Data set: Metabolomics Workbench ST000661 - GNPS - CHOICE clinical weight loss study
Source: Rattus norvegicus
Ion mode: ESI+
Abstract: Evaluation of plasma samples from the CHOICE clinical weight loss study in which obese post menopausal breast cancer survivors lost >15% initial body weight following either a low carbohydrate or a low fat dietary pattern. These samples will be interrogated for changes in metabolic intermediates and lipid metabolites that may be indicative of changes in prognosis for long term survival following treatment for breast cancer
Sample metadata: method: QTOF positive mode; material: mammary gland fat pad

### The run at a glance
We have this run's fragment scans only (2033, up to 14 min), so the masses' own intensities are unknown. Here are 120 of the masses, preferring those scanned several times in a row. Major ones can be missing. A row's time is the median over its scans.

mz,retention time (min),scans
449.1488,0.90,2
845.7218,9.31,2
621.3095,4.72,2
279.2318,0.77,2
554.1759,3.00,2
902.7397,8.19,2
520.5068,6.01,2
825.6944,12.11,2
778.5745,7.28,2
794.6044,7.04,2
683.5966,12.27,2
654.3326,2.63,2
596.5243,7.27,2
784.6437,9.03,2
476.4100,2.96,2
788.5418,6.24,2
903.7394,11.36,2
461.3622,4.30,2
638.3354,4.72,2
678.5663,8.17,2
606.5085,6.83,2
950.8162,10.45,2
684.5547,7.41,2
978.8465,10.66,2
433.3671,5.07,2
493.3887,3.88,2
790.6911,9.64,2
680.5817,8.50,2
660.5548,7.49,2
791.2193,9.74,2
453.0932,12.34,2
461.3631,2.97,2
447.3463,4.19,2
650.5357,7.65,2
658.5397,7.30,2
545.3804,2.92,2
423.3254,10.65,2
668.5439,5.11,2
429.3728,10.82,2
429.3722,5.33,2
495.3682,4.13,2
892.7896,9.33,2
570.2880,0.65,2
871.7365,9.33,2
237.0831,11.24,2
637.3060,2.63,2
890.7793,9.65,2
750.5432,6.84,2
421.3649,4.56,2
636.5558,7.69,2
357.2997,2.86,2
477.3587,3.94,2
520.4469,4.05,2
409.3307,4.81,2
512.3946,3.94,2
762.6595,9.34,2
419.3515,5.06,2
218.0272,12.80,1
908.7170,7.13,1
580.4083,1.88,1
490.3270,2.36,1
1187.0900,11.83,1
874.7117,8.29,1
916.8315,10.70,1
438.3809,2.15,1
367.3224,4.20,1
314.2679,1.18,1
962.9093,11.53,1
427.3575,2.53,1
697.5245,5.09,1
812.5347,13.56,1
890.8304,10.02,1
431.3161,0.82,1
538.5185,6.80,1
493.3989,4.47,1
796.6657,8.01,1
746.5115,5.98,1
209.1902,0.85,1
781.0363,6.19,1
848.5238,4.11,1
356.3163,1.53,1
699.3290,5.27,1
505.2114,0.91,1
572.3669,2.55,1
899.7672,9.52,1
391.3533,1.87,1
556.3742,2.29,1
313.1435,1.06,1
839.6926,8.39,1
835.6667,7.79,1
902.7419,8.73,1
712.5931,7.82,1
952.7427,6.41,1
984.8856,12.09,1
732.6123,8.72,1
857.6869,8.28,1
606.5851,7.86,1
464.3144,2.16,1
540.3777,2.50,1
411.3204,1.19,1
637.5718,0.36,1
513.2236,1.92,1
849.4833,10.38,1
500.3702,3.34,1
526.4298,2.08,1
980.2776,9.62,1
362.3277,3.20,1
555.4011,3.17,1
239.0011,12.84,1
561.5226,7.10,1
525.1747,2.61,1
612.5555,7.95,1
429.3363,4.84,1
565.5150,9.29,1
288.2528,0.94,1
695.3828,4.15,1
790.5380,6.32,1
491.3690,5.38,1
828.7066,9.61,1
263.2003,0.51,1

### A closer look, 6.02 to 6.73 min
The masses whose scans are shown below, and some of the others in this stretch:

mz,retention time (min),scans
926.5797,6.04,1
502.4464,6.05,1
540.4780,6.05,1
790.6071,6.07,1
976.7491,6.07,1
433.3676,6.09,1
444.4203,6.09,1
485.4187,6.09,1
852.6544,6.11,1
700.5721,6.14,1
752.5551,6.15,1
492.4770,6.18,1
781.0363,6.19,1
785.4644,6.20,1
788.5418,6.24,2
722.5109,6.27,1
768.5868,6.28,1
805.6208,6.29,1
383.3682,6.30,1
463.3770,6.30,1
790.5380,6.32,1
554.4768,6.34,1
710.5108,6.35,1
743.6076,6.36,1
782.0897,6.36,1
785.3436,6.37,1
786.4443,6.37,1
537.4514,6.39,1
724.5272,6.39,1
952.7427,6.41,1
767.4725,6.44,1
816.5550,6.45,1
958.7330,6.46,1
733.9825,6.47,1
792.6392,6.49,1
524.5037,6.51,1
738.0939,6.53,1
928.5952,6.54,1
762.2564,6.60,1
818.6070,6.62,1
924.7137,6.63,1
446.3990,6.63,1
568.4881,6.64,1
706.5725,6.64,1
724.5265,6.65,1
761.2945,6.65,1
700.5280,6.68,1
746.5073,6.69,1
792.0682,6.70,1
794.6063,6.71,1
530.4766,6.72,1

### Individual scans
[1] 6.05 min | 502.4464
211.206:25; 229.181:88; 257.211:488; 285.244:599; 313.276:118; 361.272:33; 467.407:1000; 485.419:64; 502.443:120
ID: diacylglycerol; DG 12:0_14:0; C29H56O5; [M+NH4]+.
Peak formulas, by exact mass:
  229.181 C13H25O3+
  257.211 C15H29O3+
  285.244 C17H33O3+
  313.276 C19H37O3+ loss of C10H23NO2
  485.419 C29H57O5+ loss of NH3
  502.443 C29H60NO5+ precursor

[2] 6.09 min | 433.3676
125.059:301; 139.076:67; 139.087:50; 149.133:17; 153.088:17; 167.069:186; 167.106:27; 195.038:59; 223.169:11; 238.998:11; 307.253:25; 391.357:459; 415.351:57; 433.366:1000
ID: Best ion formula, uncertain: C28H49O3+. (p = 0.62).
Structure candidates for C28H48O3 [M+H]+, most likely first:
  Cc1c(C)c2c(c(O)c1O)CCC(C)(CCCC(C)CCCC(C)CCCC(C)C)O2, p=0.06
  COc1cc2c(c(C)c1O)OC(C)(CCCC(C)CCCC(C)CCCC(C)C)CC2, p=0.05
  not listed, p=0.89
Peak formulas, by exact mass:
  125.059 C7H9O2+
  139.076 C8H11O2+
  167.106 C10H15O2+
  391.357 C26H47O2+ loss of C2H2O
  433.366 C28H49O3+ precursor

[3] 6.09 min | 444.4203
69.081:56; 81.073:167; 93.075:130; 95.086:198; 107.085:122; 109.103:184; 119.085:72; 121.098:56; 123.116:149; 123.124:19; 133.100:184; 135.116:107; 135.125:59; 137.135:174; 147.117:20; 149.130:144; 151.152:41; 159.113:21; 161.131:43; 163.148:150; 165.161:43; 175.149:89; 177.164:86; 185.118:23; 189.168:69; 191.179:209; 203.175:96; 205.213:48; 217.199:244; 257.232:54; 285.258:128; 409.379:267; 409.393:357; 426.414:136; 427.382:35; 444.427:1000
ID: Low-mass fragments fit 163.148 C12H19+, 147.117 C11H15+, 107.085 C8H11+, 95.086 C7H11+. No formula scored well. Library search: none.

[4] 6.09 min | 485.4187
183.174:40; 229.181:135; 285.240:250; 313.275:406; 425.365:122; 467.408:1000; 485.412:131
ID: Comes out with scan 1, and the two masses fit one molecule, C29H56O5, as [M+NH4]+ there and [M+H]+ here. The ion is then C29H57O5+.
Peak formulas, by exact mass:
  183.174 C12H23O+
  229.181 C13H25O3+
  313.275 C19H37O3+ loss of C10H20O2
  425.365 C26H49O4+ loss of C3H8O
  467.408 C29H55O4+ loss of H2O

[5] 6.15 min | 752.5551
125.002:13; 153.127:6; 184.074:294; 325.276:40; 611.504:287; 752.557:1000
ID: Best ion formula, uncertain: C43H79NO7P+. (p = 0.82).
Peak formulas, by exact mass:
  184.074 C5H15NO4P+
  325.276 C20H37O3+
  752.557 C43H79NO7P+ precursor

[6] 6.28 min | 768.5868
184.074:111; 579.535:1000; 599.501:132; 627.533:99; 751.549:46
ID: Ion C44H83NO7P+, likely [M+H]+ of C44H82NO7P; structure open. This scan alone may not settle the call. (p = 0.70).
Peak formulas, by exact mass:
  184.074 C5H15NO4P+
  579.535 C37H71O4+ loss of C7H12NO3P
  599.501 C39H67O4+
  627.533 C41H71O4+

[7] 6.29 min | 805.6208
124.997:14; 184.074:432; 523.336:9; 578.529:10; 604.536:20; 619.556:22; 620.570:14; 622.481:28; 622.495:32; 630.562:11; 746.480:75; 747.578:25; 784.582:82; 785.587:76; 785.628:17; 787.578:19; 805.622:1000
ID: Likely the lipid SM 42:6;O2 (C47H85N2O6P, [M+H]+). This scan alone may not settle the call. (p = 0.71).
Peak formulas, by exact mass:
  184.074 C5H15NO4P+
  622.495 C37H69NO4P+ loss of C10H17NO2
  747.578 C44H80N2O5P+ loss of C3H6O
  805.622 C47H86N2O6P+ precursor

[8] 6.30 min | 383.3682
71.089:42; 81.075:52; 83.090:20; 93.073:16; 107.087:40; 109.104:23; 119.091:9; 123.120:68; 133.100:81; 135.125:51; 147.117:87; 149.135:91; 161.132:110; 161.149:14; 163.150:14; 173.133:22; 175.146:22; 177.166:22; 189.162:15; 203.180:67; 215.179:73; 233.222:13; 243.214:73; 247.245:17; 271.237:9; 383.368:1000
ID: Composition C28H47+; not identified further. This scan alone may not settle the call.

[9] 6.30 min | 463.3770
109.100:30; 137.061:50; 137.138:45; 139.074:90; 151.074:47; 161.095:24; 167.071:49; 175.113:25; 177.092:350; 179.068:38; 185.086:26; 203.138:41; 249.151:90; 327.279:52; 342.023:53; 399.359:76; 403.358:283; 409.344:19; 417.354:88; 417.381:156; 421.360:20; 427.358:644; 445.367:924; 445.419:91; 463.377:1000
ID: Ion C29H51O4+, likely [M+H]+ of C29H50O4; structure open. (p = 0.84).
Structure candidates for C29H50O4 [M+H]+, most likely first:
  CC1=C(C)C(=O)C2(CCC(C)(O)CCCC(C)CCCC(C)CCCC(C)C)OC2(C)C1=O, p=0.12
  Alpha-Tocospiro A, CC(=O)C1(O)C(C)=C(C)C(=O)C12CCC(C)(CCCC(C)CCCC(C)CCCC(C)C)O2, p=0.11
  CC1=C(CCC(C)(O)CCCC(C)CCCC(C)CCCC(C)C)C(=O)C2(C)OC2(C)C1=O, p=0.11
  CC(=O)C12OC(C)(CCCC(C)CCCC(C)CCCC(C)C)CCC1(O)C(=O)C(C)=C2C, p=0.05
  CC1=C2CCC(C)(CCCC(C)CCCC(C)CCCC(C)C)OC23OC3(C)C(C)(O)C1=O, p=0.03
  not listed, p=0.58
Peak formulas, by exact mass:
  137.061 C8H9O2+
  167.071 C9H11O3+
  177.092 C11H13O2+
  249.151 C15H21O3+
  403.358 C27H47O2+ loss of C2H4O2
  427.358 C29H47O2+ loss of 2 H2O
  445.367 C29H49O3+ loss of H2O
  463.377 C29H51O4+ precursor

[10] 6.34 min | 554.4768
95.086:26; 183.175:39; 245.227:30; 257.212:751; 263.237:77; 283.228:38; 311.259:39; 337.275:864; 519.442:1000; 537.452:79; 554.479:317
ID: Lipid: DG 12:0_18:2 (C33H60O5, [M+NH4]+). Double-bond positions are not determined.
Peak formulas, by exact mass:
  257.212 C15H29O3+
  263.237 C18H31O+
  337.275 C21H37O3+
  519.442 C33H59O4+ loss of H2O + NH3
  537.452 C33H61O5+ loss of NH3
  554.479 C33H64NO5+ precursor

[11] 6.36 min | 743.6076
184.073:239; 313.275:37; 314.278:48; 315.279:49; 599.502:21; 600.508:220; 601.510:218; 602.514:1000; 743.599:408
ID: Likely the lipid SM 37:2;O2 (C42H83N2O6P, [M+H]+). This scan alone may not settle the call. (p = 0.88).
Peak formulas, by exact mass:
  184.073 C5H15NO4P+
  315.279 C21H35N2+

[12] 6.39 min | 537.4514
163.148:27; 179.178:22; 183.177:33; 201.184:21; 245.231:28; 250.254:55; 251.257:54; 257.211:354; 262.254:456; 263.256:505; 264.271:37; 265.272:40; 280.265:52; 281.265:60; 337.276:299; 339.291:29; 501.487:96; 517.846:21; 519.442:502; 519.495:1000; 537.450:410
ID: Comes out with scan 10, and the two masses fit one molecule, C33H60O5, as [M+NH4]+ there and [M+H]+ here. So this ion is probably C33H61O5+.

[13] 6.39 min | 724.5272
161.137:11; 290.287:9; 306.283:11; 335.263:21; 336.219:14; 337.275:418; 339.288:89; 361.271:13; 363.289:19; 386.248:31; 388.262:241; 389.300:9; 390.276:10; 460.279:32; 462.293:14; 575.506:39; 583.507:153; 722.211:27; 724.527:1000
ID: A weak lead: PE O-36:5, C41H74NO7P, [M+H]+. (p = 0.62).
Peak formulas, by exact mass:
  337.275 C21H37O3+
  363.289 C23H39O3+
  575.506 C37H67O4+ loss of C4H8NO3P
  583.507 C39H67O3+ loss of C2H8NO4P
  724.527 C41H75NO7P+ precursor

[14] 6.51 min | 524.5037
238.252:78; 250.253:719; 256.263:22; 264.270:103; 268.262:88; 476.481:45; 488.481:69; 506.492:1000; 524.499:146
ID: A weak lead: Cer 33:1;O2, C33H65NO3, [M+H]+. (p = 0.52).
Peak formulas, by exact mass:
  238.252 C16H32N+
  250.253 C17H32N+
  264.270 C18H34N+
  476.481 C32H62NO+ loss of CH4O2
  506.492 C33H64NO2+ loss of H2O
  524.499 C33H66NO3+ precursor

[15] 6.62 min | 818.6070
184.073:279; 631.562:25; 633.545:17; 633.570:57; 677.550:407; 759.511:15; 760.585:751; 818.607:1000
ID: Best ion formula, uncertain: C48H85NO7P+.

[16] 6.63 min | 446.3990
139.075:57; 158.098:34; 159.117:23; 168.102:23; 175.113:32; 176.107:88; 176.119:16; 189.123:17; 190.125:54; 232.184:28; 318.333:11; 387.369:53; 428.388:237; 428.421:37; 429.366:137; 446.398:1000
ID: Best ion formula, uncertain: C29H52NO2+. (p = 0.76).
Peak formulas, by exact mass:
  139.075 C8H11O2+
  159.117 C12H15+
  168.102 C9H14NO2+
  175.113 C12H15O+
  176.107 C11H14NO+
  232.184 C16H24O+•
  428.388 C29H50NO+ loss of H2O
  446.398 C29H52NO2+ precursor

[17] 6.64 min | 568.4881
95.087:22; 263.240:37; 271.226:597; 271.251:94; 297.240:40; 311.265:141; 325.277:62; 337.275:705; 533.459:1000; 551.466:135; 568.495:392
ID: Best ion formula, uncertain: C34H66NO5+.
Peak formulas, by exact mass:
  271.226 C16H31O3+
  337.275 C21H37O3+
  533.459 C34H61O4+ loss of H2O + NH3
  551.466 C34H63O5+ loss of NH3
  568.495 C34H66NO5+ precursor

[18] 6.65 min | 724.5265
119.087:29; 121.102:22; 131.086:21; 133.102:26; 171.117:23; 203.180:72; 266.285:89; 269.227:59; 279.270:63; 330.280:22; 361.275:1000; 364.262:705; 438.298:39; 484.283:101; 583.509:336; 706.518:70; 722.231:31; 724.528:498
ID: A weak lead: PE O-36:5, C41H74NO7P, [M+H]+. (p = 0.59).
Peak formulas, by exact mass:
  203.180 C15H23+
  266.285 C18H36N+
  269.227 C20H29+
  279.270 C19H35O+
  361.275 C23H37O3+
  484.283 C25H43NO6P+
  583.509 C39H67O3+ loss of C2H8NO4P
  706.518 C41H73NO6P+ loss of H2O
  724.528 C41H75NO7P+ precursor

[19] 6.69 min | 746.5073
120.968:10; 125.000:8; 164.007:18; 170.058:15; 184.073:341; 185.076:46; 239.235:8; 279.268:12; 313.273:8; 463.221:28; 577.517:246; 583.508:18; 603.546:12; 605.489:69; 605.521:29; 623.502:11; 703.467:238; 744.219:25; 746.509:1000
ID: Elutes with scan 18, and the two masses fit one molecule, C41H74NO7P, as [M+H]+ there and [M+Na]+ here. So this ion is probably C41H74NNaO7P+.
Peak formulas, by exact mass:
  463.221 C23H37NaO6P+
  605.489 C39H66NaO3+ loss of C2H8NO4P
  703.467 C39H69NaO7P+ loss of C2H5N
  746.509 C41H74NNaO7P+ precursor

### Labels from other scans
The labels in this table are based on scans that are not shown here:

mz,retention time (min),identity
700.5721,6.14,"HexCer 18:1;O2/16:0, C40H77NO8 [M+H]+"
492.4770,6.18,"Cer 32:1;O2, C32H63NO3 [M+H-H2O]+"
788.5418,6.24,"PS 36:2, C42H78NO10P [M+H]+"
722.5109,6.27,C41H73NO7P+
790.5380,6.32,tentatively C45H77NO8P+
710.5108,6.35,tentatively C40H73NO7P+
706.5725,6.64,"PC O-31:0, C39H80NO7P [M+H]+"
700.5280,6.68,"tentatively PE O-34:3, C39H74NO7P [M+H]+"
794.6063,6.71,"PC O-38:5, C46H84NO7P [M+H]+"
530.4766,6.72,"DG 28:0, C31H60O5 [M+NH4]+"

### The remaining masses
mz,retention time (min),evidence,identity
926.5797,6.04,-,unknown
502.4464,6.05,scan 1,"DG 12:0_14:0, C29H56O5 [M+NH4]+"
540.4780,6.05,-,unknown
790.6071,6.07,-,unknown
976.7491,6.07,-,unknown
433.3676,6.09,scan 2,tentatively C28H49O3+
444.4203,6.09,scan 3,unknown
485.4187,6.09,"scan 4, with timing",probably [M+H]+ of the molecule that gives 502.4464 (DG 12:0_14:0)
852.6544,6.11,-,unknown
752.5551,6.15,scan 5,tentatively C43H79NO7P+
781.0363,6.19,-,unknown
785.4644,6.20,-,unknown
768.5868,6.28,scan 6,probably C44H82NO7P [M+H]+
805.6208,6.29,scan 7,"likely SM 42:6;O2, C47H85N2O6P [M+H]+"
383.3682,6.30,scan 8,probably C28H47+
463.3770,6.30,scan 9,probably C29H50O4 [M+H]+
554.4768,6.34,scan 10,"DG 12:0_18:2, C33H60O5 [M+NH4]+"
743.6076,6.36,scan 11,"likely SM 37:2;O2, C42H83N2O6P [M+H]+"
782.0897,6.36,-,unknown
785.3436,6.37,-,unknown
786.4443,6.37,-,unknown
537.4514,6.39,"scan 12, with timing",probably [M+H]+ of the molecule that gives 554.4768 (DG 12:0_18:2)
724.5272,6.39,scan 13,"tentatively PE O-36:5, C41H74NO7P [M+H]+"
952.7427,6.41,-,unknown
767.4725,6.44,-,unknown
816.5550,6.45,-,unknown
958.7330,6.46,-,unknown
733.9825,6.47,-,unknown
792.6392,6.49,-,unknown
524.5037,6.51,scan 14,"tentatively Cer 33:1;O2, C33H65NO3 [M+H]+"
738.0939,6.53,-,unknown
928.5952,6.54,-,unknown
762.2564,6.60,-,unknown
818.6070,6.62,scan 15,tentatively C48H85NO7P+
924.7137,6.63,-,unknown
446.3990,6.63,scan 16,tentatively C29H52NO2+
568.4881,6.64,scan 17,tentatively C34H66NO5+
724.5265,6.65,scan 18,"tentatively PE O-36:5, C41H74NO7P [M+H]+"
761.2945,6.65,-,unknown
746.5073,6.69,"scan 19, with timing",probably [M+Na]+ of the molecule that gives 724.5265 (tentatively PE O-36:5)
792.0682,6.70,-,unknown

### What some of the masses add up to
- At 6.05 min, 2 masses probably come from one molecule, DG 12:0_14:0 (C29H56O5): 502.4464 [M+NH4]+ and 485.4187 [M+H]+.
- At 6.34 min, 2 masses probably come from one molecule, DG 12:0_18:2 (C33H60O5): 554.4768 [M+NH4]+ and 537.4514 [M+H]+.
- At 6.65 min, 2 masses probably come from one molecule, tentatively PE O-36:5 (C41H74NO7P): 724.5265 [M+H]+ and 746.5073 [M+Na]+.